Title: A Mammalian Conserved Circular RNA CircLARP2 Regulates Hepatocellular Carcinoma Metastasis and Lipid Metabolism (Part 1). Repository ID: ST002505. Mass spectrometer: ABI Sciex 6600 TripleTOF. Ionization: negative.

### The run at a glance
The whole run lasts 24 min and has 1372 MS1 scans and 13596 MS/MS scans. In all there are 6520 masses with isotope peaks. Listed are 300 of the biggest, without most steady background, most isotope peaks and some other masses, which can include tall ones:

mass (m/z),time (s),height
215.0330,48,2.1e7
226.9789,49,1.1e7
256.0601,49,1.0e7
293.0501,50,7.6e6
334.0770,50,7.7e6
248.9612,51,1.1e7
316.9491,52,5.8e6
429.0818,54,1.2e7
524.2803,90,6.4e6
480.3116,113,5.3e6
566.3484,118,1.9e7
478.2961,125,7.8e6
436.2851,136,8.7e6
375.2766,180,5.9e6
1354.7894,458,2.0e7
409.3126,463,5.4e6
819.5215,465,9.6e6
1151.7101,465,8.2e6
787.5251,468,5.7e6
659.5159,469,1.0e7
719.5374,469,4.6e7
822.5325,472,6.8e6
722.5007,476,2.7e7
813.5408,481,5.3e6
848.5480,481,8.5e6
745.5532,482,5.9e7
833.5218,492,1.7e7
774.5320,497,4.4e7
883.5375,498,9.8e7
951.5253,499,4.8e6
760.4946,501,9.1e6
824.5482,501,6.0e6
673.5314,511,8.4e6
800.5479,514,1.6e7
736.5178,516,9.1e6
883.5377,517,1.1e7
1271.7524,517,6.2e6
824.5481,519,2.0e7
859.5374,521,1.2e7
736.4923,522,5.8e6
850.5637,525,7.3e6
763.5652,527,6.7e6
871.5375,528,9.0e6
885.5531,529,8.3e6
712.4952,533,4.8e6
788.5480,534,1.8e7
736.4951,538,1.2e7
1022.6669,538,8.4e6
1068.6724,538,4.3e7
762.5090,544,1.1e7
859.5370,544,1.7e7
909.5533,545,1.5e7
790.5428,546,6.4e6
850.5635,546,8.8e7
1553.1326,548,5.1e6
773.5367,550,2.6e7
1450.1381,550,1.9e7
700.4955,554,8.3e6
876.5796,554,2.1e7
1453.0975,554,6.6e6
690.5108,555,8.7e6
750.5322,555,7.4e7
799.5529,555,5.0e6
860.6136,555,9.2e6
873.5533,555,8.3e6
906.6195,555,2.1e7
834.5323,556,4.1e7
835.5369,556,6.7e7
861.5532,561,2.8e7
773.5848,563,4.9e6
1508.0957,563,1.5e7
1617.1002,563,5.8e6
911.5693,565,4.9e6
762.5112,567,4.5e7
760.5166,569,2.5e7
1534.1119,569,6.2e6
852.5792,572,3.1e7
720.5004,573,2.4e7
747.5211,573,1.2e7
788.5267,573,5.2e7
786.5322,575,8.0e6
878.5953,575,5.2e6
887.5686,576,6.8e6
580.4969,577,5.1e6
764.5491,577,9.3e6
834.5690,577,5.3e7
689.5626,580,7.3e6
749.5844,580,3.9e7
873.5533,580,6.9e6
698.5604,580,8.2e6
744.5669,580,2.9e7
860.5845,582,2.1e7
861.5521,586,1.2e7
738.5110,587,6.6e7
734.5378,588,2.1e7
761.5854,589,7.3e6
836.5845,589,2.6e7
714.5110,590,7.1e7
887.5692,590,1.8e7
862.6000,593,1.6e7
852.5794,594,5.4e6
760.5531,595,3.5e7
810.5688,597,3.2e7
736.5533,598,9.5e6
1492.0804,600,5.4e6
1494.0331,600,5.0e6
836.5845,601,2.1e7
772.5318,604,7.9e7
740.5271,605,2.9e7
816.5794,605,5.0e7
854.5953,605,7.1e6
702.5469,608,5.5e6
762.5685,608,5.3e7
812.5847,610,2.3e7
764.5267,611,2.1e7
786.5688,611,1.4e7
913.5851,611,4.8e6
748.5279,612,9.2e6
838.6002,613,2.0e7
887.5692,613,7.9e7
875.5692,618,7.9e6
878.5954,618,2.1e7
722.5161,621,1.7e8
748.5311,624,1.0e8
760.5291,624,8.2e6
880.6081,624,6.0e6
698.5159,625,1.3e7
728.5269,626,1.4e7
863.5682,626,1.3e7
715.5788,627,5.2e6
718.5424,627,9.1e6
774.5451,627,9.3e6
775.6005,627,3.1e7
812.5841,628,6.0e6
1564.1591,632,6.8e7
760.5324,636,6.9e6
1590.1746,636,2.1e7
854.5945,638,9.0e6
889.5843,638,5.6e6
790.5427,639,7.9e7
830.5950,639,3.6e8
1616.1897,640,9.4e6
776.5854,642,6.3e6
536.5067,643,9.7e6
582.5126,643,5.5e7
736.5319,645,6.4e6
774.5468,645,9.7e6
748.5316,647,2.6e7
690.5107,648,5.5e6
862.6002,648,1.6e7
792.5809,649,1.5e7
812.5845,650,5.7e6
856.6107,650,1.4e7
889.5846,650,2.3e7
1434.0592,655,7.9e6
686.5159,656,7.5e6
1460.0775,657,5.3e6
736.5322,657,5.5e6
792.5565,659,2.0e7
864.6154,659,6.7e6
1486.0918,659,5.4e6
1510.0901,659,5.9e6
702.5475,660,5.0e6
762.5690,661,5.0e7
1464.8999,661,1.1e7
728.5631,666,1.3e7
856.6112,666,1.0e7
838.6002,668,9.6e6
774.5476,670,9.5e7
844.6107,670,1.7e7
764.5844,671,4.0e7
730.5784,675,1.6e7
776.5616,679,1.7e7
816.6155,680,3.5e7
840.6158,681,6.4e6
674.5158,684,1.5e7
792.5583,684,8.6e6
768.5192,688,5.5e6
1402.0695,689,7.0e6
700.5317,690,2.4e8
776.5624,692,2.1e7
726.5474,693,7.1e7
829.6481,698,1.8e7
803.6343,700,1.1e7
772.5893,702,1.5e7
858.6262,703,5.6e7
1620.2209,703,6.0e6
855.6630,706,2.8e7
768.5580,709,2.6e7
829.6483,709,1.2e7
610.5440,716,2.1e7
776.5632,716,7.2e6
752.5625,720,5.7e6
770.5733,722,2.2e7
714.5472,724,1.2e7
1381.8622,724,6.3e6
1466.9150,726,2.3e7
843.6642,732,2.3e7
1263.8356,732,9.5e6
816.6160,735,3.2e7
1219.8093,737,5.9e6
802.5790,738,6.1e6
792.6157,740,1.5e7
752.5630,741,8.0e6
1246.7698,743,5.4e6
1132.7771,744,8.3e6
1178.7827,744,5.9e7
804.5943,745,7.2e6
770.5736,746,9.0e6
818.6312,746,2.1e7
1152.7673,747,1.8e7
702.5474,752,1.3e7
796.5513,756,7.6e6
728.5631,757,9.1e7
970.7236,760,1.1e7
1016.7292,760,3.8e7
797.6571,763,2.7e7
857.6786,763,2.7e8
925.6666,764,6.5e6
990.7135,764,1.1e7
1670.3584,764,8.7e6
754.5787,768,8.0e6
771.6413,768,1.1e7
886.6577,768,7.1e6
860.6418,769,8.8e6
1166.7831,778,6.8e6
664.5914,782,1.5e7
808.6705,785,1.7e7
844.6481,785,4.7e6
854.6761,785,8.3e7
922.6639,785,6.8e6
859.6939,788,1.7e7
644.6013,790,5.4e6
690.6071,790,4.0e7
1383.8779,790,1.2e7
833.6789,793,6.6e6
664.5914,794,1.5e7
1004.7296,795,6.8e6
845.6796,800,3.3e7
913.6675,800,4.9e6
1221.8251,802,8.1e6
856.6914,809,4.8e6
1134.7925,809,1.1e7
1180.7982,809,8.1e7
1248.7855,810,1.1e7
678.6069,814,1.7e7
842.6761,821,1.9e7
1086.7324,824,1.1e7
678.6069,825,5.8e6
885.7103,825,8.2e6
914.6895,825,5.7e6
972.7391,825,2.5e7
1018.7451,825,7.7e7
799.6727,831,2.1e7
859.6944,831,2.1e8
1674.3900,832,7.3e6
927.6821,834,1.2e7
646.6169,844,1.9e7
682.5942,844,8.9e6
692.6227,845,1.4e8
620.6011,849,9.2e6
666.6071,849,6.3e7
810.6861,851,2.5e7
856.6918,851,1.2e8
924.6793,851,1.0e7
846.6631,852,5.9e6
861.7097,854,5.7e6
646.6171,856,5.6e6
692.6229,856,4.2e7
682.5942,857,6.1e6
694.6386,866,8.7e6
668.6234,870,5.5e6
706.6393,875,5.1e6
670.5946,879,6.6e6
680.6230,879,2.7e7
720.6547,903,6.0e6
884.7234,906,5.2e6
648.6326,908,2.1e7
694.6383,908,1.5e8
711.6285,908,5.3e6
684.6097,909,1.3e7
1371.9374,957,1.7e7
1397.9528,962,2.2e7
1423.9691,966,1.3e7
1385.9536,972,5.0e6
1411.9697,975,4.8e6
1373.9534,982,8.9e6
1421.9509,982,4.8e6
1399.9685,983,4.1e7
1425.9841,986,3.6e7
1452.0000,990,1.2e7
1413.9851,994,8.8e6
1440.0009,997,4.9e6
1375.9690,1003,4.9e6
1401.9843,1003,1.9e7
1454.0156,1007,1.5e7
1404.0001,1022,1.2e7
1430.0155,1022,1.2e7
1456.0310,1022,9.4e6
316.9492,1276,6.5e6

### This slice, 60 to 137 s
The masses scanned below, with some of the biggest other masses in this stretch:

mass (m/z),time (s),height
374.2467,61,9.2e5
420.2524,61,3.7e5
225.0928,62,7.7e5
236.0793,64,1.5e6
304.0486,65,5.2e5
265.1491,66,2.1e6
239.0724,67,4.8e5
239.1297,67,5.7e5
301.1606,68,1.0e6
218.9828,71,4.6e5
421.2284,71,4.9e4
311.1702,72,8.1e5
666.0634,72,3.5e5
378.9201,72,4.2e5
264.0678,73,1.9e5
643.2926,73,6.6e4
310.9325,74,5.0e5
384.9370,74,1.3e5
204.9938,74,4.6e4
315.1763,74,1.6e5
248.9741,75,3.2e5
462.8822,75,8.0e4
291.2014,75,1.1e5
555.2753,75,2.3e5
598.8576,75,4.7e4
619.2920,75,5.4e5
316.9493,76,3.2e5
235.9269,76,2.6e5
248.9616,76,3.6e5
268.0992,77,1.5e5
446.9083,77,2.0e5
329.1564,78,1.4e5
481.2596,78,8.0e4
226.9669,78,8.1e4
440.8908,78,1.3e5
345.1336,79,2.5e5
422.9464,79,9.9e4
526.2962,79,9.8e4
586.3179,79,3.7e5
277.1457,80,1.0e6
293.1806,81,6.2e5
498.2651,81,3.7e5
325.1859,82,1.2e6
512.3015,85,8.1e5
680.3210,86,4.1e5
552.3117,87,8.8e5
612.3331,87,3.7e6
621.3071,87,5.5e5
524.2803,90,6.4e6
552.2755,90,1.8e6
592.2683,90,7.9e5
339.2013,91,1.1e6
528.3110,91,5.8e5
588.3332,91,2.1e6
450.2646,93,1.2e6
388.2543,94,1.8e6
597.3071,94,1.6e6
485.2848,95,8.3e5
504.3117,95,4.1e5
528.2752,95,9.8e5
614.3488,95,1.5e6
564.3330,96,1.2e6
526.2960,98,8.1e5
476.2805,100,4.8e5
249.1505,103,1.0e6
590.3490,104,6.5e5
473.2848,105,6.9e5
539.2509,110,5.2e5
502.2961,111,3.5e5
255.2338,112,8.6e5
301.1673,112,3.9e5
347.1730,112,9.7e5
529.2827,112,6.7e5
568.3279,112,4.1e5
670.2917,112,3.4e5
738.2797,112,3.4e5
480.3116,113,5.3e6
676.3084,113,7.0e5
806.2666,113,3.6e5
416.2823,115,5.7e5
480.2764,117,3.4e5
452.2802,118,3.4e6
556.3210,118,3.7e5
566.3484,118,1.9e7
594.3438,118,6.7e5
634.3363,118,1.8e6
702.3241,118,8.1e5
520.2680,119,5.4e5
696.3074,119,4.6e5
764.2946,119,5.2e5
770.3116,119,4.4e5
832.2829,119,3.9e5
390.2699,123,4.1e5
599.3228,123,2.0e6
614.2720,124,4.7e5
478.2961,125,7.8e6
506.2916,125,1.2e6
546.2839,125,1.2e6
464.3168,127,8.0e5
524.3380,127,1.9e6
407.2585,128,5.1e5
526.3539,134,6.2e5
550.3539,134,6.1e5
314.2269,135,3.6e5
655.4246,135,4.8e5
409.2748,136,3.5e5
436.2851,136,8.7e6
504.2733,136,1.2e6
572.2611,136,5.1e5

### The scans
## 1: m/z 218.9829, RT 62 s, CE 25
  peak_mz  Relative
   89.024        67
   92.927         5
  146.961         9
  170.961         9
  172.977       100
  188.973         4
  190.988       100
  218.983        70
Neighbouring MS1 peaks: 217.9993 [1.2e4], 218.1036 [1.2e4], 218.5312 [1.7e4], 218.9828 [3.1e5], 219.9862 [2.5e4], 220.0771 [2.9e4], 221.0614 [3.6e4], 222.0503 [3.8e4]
Likely inorganic or metal-containing ion. Estimated probability 0.80.

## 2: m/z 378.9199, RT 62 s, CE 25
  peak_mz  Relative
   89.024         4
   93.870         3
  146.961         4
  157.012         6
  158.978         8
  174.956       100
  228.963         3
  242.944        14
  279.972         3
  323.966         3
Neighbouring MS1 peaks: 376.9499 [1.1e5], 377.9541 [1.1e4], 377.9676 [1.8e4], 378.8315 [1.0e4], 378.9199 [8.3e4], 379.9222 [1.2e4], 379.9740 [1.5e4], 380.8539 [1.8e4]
Likely inorganic or metal-containing ion. Estimated probability 0.80.

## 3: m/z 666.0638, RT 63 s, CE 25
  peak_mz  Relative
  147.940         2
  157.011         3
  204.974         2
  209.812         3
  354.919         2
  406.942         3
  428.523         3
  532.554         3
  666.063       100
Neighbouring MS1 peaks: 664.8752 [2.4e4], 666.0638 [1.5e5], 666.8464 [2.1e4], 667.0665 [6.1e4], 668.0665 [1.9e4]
Likely inorganic or metal-containing ion. Estimated probability 0.65.

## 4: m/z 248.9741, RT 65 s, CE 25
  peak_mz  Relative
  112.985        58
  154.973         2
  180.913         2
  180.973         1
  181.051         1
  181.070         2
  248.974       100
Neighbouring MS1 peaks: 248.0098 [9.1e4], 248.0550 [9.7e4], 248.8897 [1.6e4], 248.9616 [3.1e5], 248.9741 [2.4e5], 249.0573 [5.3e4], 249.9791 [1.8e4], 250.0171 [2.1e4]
Likely inorganic or metal-containing ion. Estimated probability 0.80. The spectrum may be mixed.

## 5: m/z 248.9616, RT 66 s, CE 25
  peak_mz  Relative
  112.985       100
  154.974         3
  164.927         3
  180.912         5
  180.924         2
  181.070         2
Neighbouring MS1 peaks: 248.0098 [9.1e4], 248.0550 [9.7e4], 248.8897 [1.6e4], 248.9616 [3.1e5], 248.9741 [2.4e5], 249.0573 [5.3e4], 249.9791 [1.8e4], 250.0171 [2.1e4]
Likely inorganic or metal-containing ion. This scan alone may not settle the call. Estimated probability 0.78.

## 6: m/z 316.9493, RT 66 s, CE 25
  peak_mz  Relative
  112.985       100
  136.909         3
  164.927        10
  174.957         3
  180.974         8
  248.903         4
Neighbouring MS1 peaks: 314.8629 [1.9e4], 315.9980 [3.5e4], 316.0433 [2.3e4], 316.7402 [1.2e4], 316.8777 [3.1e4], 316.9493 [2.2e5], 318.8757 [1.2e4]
Likely inorganic or metal-containing ion. Estimated probability 0.80.

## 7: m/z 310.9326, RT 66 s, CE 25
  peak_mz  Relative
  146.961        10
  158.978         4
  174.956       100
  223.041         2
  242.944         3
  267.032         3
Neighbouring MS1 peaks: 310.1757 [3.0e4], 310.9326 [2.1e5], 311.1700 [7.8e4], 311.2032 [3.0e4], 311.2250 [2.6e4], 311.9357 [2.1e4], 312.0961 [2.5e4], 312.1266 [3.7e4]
Likely inorganic or metal-containing ion. Estimated probability 0.80.

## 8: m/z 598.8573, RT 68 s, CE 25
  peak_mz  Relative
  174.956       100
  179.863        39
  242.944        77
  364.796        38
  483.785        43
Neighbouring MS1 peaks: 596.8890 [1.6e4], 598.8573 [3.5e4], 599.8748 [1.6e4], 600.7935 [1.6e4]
Likely inorganic or metal-containing ion. Estimated probability 0.65.

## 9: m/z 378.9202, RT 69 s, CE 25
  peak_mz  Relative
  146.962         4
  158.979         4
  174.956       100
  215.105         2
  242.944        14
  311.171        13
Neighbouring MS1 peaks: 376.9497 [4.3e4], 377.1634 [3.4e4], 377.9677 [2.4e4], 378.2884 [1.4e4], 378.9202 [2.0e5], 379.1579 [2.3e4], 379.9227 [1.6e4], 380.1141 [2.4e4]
Likely inorganic or metal-containing ion. Estimated probability 0.80.

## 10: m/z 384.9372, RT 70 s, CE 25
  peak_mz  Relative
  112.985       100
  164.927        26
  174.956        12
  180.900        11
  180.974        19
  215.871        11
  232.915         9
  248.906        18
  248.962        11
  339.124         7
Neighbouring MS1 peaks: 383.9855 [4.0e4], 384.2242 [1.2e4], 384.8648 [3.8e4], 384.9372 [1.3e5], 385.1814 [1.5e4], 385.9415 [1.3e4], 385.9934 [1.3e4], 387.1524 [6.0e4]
Likely inorganic or metal-containing ion. Estimated probability 0.80.

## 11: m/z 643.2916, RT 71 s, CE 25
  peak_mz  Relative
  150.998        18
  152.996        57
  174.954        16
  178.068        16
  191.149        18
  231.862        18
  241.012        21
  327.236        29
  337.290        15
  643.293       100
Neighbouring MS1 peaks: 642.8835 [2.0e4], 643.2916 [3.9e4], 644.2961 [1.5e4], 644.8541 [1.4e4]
A weak lead: LPI 22:6, C31H49O12P, [M-H]-.

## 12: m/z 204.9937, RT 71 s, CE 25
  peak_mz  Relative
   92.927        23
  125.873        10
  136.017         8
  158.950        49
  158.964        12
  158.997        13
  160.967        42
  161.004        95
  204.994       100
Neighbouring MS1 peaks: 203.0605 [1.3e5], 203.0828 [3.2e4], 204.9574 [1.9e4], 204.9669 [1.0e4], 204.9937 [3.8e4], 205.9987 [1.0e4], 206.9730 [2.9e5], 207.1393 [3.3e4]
Likely iron adduct ion: FeC7H10O2Na-. Estimated probability 0.71.

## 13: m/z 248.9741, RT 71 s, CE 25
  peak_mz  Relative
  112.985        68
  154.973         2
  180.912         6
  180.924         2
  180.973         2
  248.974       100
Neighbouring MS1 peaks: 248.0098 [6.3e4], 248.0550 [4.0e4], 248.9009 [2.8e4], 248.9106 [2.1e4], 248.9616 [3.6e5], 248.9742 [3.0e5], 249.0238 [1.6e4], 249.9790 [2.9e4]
Likely inorganic or metal-containing ion. This scan alone may not settle the call. Estimated probability 0.78. The spectrum may be mixed.

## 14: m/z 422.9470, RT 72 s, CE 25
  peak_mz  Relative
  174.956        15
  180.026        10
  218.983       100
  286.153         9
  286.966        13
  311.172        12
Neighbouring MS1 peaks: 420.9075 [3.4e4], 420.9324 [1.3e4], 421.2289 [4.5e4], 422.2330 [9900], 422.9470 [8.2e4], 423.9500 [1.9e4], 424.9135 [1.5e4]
Likely inorganic or metal-containing ion. Estimated probability 0.80.

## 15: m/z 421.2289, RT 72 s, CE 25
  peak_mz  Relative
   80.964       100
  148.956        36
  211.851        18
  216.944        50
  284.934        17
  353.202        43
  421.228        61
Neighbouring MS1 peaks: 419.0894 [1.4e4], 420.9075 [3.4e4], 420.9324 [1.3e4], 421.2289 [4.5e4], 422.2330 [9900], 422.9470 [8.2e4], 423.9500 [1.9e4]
Likely formula C20H38O7S ([M-H]-, ion C20H37O7S-). The spectrum may be mixed.

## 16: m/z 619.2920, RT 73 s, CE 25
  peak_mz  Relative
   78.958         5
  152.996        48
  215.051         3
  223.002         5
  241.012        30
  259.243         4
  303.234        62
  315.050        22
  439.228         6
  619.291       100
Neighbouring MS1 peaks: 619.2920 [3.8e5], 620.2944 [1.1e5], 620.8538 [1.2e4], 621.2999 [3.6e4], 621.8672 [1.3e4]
lysophosphatidylinositol; LPI 20:4; C29H49O12P; [M-H]-.
Peak formulas, by exact mass: 619.291 C29H48O12P- (precursor); 439.228 C23H36O6P- (loss of C6H12O6); 315.050 C9H16O10P-; 303.234 C20H31O2-; 259.243 C19H31-; 241.012 C6H10O8P-; 223.002 C6H8O7P-; 152.996 C3H6O5P-

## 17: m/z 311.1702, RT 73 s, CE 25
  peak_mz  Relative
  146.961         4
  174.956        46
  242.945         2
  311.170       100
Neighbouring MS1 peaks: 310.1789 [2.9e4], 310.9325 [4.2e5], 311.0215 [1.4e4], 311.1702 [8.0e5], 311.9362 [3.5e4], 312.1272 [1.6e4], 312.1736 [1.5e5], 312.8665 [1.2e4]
Ion formula probably C17H27O3S-. The call may need more than this one scan.

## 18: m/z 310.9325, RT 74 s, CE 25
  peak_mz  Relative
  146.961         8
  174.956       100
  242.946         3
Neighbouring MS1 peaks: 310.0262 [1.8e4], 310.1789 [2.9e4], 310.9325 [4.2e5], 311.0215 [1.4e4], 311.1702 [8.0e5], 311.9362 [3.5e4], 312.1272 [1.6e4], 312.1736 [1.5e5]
Likely inorganic or metal-containing ion. Estimated probability 0.80. The spectrum may be mixed.

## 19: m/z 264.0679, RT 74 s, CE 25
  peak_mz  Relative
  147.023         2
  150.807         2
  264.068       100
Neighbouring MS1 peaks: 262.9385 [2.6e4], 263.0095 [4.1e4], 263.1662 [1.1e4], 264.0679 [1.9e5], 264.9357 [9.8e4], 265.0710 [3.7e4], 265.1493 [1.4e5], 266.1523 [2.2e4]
Ion formula probably C16H10NO3-. This scan alone may not settle the call.

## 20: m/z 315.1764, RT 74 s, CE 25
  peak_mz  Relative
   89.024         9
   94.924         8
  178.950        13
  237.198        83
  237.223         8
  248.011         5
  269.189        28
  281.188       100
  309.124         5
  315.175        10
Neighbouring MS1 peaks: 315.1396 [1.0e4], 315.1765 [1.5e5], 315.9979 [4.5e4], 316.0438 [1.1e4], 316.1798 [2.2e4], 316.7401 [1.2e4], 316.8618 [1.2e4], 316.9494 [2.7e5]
Losses from the precursor: H2S to 281.188. Candidate ion formulas, none certain: C15H27N2O3S- 0.27.

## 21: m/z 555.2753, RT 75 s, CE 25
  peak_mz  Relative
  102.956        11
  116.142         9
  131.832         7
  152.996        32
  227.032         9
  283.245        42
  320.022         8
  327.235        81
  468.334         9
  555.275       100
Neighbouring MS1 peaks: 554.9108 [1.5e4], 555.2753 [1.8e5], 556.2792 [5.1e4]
LPG 22:6, C28H45O9P, [M-H]-; lysophosphatidylglycerol by its class-specific fragments.
Peak formulas, by exact mass: 555.275 C28H44O9P- (precursor); 327.235 C22H31O2-; 283.245 C21H31-; 152.996 C3H6O5P-

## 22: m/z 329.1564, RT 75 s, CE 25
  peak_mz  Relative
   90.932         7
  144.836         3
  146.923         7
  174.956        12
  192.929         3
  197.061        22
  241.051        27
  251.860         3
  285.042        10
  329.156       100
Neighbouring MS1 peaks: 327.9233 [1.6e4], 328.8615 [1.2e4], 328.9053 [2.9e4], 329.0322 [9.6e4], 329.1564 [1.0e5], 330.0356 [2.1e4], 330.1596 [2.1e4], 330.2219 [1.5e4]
Ion formula probably C14H30ClO4S-. Another ion of the same compound would help confirm this. The spectrum may be mixed.

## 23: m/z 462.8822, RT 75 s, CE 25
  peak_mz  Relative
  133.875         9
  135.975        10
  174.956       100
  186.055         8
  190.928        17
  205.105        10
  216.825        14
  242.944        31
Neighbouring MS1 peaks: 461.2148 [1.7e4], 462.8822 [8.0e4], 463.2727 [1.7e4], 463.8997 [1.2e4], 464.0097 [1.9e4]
Likely inorganic or metal-containing ion. Estimated probability 0.80.

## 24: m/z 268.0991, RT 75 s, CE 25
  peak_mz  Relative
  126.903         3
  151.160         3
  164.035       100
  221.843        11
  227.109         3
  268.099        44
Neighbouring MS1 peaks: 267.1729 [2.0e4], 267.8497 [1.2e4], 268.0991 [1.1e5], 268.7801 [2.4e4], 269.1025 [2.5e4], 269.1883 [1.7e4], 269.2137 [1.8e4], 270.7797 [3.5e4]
Likely formula C16H15NO3 ([M-H]-, ion C16H14NO3-). Estimated probability 0.88.
Peak formulas, by exact mass: 268.099 C16H14NO3- (precursor); 164.035 C8H6NO3- (loss of C8H8)
Chance of each structure for C16H15NO3 [M-H]-: N-(2-phenylethyl)-1,3-benzodioxole-5-carboxamide, O=C(NCCc1ccccc1)c1ccc2c(c1)OCO2, p=0.25; not listed, p=0.75

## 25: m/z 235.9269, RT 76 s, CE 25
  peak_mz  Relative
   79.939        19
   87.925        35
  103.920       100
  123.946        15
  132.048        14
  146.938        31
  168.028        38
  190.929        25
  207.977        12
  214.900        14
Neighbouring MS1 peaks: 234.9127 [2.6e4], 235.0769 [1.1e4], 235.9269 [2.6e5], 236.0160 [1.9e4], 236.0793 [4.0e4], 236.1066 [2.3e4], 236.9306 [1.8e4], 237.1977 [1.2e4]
Likely inorganic or metal-containing ion. Estimated probability 0.80.

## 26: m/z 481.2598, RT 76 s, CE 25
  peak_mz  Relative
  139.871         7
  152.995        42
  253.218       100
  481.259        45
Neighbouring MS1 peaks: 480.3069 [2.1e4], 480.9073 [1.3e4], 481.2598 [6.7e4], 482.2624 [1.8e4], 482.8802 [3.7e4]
Ion formula probably C22H42O9P-. Estimated probability 0.53.
Peak formulas, by exact mass: 481.259 C22H42O9P- (precursor); 253.218 C16H29O2-; 152.995 C3H6O5P-

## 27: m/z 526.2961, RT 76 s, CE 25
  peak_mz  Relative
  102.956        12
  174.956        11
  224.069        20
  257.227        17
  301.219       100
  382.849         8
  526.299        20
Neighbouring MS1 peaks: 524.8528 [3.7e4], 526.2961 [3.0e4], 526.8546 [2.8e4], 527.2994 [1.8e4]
The ion is C27H45NO7P-. Estimated probability 0.99. Class: Glycerophospholipids.
Peak formulas, by exact mass: 526.299 C27H45NO7P- (precursor); 301.219 C20H29O2-; 224.069 C7H15NO5P-

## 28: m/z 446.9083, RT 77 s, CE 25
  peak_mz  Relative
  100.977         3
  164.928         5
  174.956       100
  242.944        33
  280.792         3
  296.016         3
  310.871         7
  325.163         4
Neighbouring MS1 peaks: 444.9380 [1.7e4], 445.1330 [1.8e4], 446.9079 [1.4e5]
Likely inorganic or metal-containing ion. Estimated probability 0.80.

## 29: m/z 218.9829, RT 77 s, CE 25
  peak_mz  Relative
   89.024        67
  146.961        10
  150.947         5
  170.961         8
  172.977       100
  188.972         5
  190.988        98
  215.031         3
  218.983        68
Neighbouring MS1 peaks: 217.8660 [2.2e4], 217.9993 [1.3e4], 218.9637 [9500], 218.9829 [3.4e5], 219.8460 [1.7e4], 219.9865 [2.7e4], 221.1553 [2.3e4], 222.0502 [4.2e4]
Likely inorganic or metal-containing ion. Estimated probability 0.80.

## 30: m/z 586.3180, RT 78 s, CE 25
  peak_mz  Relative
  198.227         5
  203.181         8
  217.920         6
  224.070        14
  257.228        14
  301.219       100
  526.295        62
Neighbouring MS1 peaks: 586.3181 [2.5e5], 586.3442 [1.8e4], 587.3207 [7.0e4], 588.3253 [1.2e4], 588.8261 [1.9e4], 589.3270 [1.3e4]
LPC 20:5, C28H48NO7P, [M+HCOO]-; lysophosphatidylcholine by its class-specific fragments.
Peak formulas, by exact mass: 526.295 C27H45NO7P- (loss of C2H4O2); 301.219 C20H29O2-; 257.228 C19H29-; 224.070 C7H15NO5P-; 203.181 C15H23-

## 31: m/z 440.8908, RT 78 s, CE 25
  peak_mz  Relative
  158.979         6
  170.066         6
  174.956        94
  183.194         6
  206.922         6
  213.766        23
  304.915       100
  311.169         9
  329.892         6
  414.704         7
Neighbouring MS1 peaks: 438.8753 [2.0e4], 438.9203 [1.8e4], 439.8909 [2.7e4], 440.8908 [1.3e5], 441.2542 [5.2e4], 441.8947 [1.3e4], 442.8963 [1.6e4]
Likely inorganic or metal-containing ion. This scan alone may not settle the call. Estimated probability 0.78.

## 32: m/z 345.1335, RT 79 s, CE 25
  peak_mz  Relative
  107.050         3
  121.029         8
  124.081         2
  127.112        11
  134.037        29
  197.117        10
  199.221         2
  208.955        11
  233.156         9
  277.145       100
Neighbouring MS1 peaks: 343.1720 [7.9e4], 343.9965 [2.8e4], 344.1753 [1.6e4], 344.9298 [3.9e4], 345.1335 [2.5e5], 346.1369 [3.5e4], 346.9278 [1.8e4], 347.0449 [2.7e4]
Tentatively 2-(2-methylheptoxycarbonyl)benzoic acid, CCCCCC(C)COC(=O)c1ccccc1C(=O)O or a related isomer (C16H22O4, [M-H+HCOONa]-). Estimated probability 0.51. Class: Benzene and substituted derivatives. Another ion of the same compound would help confirm this.
Peak formulas, by exact mass: 277.145 C16H21O4- (loss of CHNaO2); 233.156 C15H21O2- (loss of C2HNaO4); 197.117 C9H18NaO3- (loss of C8H4O3); 134.037 C8H6O2-•; 121.029 C7H5O2-

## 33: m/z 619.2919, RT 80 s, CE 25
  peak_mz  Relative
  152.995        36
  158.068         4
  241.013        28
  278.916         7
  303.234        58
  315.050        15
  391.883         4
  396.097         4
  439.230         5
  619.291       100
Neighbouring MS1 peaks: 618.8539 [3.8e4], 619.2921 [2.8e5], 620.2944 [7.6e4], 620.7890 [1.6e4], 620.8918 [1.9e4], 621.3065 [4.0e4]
lysophosphatidylinositol; LPI 20:4; C29H49O12P; [M-H]-.
Peak formulas, by exact mass: 619.291 C29H48O12P- (precursor); 315.050 C9H16O10P-; 303.234 C20H31O2-; 241.013 C6H10O8P-; 152.995 C3H6O5P-

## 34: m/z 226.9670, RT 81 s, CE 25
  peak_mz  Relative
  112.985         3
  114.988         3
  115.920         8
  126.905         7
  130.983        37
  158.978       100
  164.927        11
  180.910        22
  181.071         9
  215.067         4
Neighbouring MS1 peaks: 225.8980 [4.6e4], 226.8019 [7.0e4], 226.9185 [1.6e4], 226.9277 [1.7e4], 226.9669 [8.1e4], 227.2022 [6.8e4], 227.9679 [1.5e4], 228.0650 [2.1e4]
Likely inorganic or metal-containing ion. Estimated probability 0.80. The spectrum may be mixed.

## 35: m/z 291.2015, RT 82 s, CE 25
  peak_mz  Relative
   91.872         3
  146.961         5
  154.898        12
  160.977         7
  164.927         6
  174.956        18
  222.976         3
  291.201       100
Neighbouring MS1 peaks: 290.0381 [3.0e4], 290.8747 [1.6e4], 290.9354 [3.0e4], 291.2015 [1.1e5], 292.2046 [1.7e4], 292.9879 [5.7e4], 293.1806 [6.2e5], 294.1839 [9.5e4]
Likely inorganic or metal-containing ion. Estimated probability 0.80.

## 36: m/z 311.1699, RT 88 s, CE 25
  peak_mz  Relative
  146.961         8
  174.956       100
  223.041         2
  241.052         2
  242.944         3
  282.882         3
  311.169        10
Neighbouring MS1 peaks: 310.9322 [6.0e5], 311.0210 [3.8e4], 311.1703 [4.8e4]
Ion formula probably C17H27O3S-. The call may need more than this one scan. Some main peaks are unassigned, so the spectrum may be mixed. The spectrum may be mixed.

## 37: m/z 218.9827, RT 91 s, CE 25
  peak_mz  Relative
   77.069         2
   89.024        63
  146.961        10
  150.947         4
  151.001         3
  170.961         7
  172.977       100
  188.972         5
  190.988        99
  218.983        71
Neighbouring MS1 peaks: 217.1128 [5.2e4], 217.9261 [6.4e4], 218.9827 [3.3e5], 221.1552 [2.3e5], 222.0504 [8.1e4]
Likely inorganic or metal-containing ion. Estimated probability 0.80.

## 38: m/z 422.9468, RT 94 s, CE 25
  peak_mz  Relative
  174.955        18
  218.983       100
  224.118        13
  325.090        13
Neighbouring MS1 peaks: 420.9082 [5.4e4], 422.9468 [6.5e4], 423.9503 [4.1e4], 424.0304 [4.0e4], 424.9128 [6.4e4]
Likely inorganic or metal-containing ion. Estimated probability 0.65.

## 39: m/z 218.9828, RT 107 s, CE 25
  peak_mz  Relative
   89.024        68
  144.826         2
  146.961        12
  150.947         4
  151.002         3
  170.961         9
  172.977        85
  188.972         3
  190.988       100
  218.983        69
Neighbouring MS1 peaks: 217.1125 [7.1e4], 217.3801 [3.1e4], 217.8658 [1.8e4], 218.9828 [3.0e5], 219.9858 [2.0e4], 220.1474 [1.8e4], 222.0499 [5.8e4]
Likely inorganic or metal-containing ion. Estimated probability 0.80.

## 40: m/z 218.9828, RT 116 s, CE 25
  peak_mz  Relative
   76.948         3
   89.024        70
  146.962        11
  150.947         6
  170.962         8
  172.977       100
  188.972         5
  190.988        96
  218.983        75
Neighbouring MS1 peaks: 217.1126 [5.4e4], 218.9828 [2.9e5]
Likely inorganic or metal-containing ion. Estimated probability 0.80.

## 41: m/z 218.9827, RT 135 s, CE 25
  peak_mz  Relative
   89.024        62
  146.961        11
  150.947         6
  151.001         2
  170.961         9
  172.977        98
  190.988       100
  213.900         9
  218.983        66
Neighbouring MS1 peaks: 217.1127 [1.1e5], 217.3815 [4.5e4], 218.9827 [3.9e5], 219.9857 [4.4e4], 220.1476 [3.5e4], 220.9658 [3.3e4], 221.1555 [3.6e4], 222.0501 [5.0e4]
Likely inorganic or metal-containing ion. Estimated probability 0.80.

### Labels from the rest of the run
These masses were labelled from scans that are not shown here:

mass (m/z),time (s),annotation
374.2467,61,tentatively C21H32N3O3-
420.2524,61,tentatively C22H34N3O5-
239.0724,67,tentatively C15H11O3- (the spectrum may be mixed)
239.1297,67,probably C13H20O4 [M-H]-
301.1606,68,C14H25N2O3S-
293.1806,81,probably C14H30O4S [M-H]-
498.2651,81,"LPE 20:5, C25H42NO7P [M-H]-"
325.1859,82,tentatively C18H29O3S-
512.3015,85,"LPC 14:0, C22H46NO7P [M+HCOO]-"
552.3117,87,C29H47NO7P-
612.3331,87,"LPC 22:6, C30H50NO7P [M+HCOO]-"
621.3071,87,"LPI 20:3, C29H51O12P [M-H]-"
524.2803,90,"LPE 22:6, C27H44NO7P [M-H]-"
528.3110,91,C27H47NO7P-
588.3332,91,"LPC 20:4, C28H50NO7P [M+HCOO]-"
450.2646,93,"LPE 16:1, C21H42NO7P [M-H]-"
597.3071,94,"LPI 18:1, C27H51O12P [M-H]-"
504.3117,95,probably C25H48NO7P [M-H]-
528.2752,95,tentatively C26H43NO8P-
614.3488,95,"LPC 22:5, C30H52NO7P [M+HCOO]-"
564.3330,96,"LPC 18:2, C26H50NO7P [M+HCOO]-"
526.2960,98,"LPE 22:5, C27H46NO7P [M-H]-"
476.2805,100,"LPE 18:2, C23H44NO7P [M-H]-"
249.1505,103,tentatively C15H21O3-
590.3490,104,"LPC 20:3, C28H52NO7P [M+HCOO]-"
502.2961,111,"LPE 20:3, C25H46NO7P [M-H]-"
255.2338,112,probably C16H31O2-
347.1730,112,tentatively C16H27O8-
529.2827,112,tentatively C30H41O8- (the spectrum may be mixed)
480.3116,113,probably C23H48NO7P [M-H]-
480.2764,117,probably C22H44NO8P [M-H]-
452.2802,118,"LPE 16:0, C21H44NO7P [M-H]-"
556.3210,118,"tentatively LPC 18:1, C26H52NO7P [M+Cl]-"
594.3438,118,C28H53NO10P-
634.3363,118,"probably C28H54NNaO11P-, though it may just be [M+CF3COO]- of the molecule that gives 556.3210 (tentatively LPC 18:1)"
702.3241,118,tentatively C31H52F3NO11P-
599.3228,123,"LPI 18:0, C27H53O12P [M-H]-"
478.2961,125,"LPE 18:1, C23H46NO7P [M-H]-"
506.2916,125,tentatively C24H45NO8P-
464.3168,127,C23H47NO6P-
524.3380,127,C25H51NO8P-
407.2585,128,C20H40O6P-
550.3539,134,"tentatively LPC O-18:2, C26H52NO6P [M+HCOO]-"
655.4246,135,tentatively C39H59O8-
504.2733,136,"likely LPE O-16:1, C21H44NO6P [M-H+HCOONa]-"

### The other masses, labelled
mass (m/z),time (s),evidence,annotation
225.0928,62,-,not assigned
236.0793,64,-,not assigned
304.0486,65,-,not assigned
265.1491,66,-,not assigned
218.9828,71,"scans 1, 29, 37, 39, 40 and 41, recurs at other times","probably an inorganic or metal-containing ion (perhaps background, or a peak's tail)"
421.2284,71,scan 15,probably C20H38O7S [M-H]- (the spectrum may be mixed)
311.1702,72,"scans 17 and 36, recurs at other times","tentatively C17H27O3S- (perhaps background, or a peak's tail)"
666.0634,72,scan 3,probably an inorganic or metal-containing ion
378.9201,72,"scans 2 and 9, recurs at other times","probably an inorganic or metal-containing ion (perhaps background, or a peak's tail)"
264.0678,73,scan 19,tentatively C16H10NO3-
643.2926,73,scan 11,"tentatively LPI 22:6, C31H49O12P [M-H]-"
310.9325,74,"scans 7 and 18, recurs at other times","probably an inorganic or metal-containing ion (perhaps background, or a peak's tail)"
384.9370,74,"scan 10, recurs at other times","probably an inorganic or metal-containing ion (perhaps background, or a peak's tail)"
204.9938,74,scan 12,probably an iron adduct ion
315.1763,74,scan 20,not assigned
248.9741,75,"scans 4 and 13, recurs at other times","probably an inorganic or metal-containing ion (perhaps background, or a peak's tail)"
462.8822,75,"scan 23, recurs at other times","probably an inorganic or metal-containing ion (perhaps background, or a peak's tail)"
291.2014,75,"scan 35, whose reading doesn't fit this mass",not assigned
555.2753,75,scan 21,"LPG 22:6, C28H45O9P [M-H]-"
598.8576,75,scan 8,probably an inorganic or metal-containing ion
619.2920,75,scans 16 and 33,"LPI 20:4, C29H49O12P [M-H]-"
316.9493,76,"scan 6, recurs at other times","probably an inorganic or metal-containing ion (perhaps background, or a peak's tail)"
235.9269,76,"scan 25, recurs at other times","probably an inorganic or metal-containing ion (perhaps background, or a peak's tail)"
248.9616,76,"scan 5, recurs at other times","probably an inorganic or metal-containing ion (perhaps background, or a peak's tail)"
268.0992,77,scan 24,probably C16H15NO3 [M-H]-
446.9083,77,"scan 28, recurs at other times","probably an inorganic or metal-containing ion (perhaps background, or a peak's tail)"
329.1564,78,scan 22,tentatively C14H30ClO4S- (the spectrum may be mixed)
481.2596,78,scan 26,tentatively C22H42O9P-
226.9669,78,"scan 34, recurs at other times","probably an inorganic or metal-containing ion (perhaps background, or a peak's tail)"
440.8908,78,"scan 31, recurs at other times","probably an inorganic or metal-containing ion (perhaps background, or a peak's tail)"
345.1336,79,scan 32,"tentatively 2-(2-methylheptoxycarbonyl)benzoic acid or an isomer, C16H22O4 [M-H+HCOONa]-, usually a lab contaminant"
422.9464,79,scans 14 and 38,probably an inorganic or metal-containing ion
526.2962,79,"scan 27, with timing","C27H45NO7P-, probably an in-source fragment of the molecule that gives 586.3179 (LPC 20:5)"
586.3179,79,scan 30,"LPC 20:5, C28H48NO7P [M+HCOO]-"
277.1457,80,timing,"probably [M-H]- of the molecule that gives 345.1336 (tentatively 2-(2-methylheptoxycarbonyl)benzoic acid or an isomer), usually a lab contaminant"
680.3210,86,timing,probably [M+HCOO+HCOONa]- of the molecule that gives 612.3331 (LPC 22:6)
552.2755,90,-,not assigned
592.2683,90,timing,probably [M-H+HCOONa]- of the molecule that gives 524.2803 (LPE 22:6)
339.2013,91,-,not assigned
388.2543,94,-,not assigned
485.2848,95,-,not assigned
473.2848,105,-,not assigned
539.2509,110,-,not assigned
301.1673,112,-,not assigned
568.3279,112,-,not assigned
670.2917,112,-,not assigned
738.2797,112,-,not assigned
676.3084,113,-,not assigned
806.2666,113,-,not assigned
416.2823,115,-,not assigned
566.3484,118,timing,probably [M+HCOO]- of the molecule that gives 556.3210 (tentatively LPC 18:1)
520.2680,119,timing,probably [M-H+HCOONa]- of the molecule that gives 452.2802 (LPE 16:0)
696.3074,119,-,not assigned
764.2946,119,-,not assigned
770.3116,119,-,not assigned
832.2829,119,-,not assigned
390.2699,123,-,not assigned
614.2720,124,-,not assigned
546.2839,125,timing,probably [M-H+HCOONa]- of the molecule that gives 478.2961 (LPE 18:1)
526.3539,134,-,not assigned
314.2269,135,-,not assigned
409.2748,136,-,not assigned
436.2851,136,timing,probably [M-H]- of the molecule that gives 504.2733 (likely LPE O-16:1)
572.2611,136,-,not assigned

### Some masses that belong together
- At 79 s, 2 masses probably come from one molecule, LPC 20:5 (C28H48NO7P): 586.3179 [M+HCOO]- and 526.2962 fragment.
- At 79 s, 2 masses probably come from one molecule, tentatively 2-(2-methylheptoxycarbonyl)benzoic acid or an isomer (C16H22O4), usually a lab contaminant: 345.1336 [M-H+HCOONa]- and 277.1457 [M-H]-.
- At 87 s, 2 masses probably come from one molecule, LPC 22:6 (C30H50NO7P): 612.3331 [M+HCOO]- and 680.3210 [M+HCOO+HCOONa]-.
- At 90 s, 2 masses probably come from one molecule, LPE 22:6 (C27H44NO7P): 524.2803 [M-H]- and 592.2683 [M-H+HCOONa]-.
- At 118 s, 2 masses probably come from one molecule, LPE 16:0 (C21H44NO7P): 452.2802 [M-H]- and 520.2680 [M-H+HCOONa]-.
- At 118 s, 2 masses probably come from one molecule, tentatively LPC 18:1 (C26H52NO7P): 556.3210 [M+Cl]- and 566.3484 [M+HCOO]-.
- At 125 s, 2 masses probably come from one molecule, LPE 18:1 (C23H46NO7P): 478.2961 [M-H]- and 546.2839 [M-H+HCOONa]-.
- At 136 s, 2 masses probably come from one molecule, likely LPE O-16:1 (C21H44NO6P): 504.2733 [M-H+HCOONa]- and 436.2851 [M-H]-.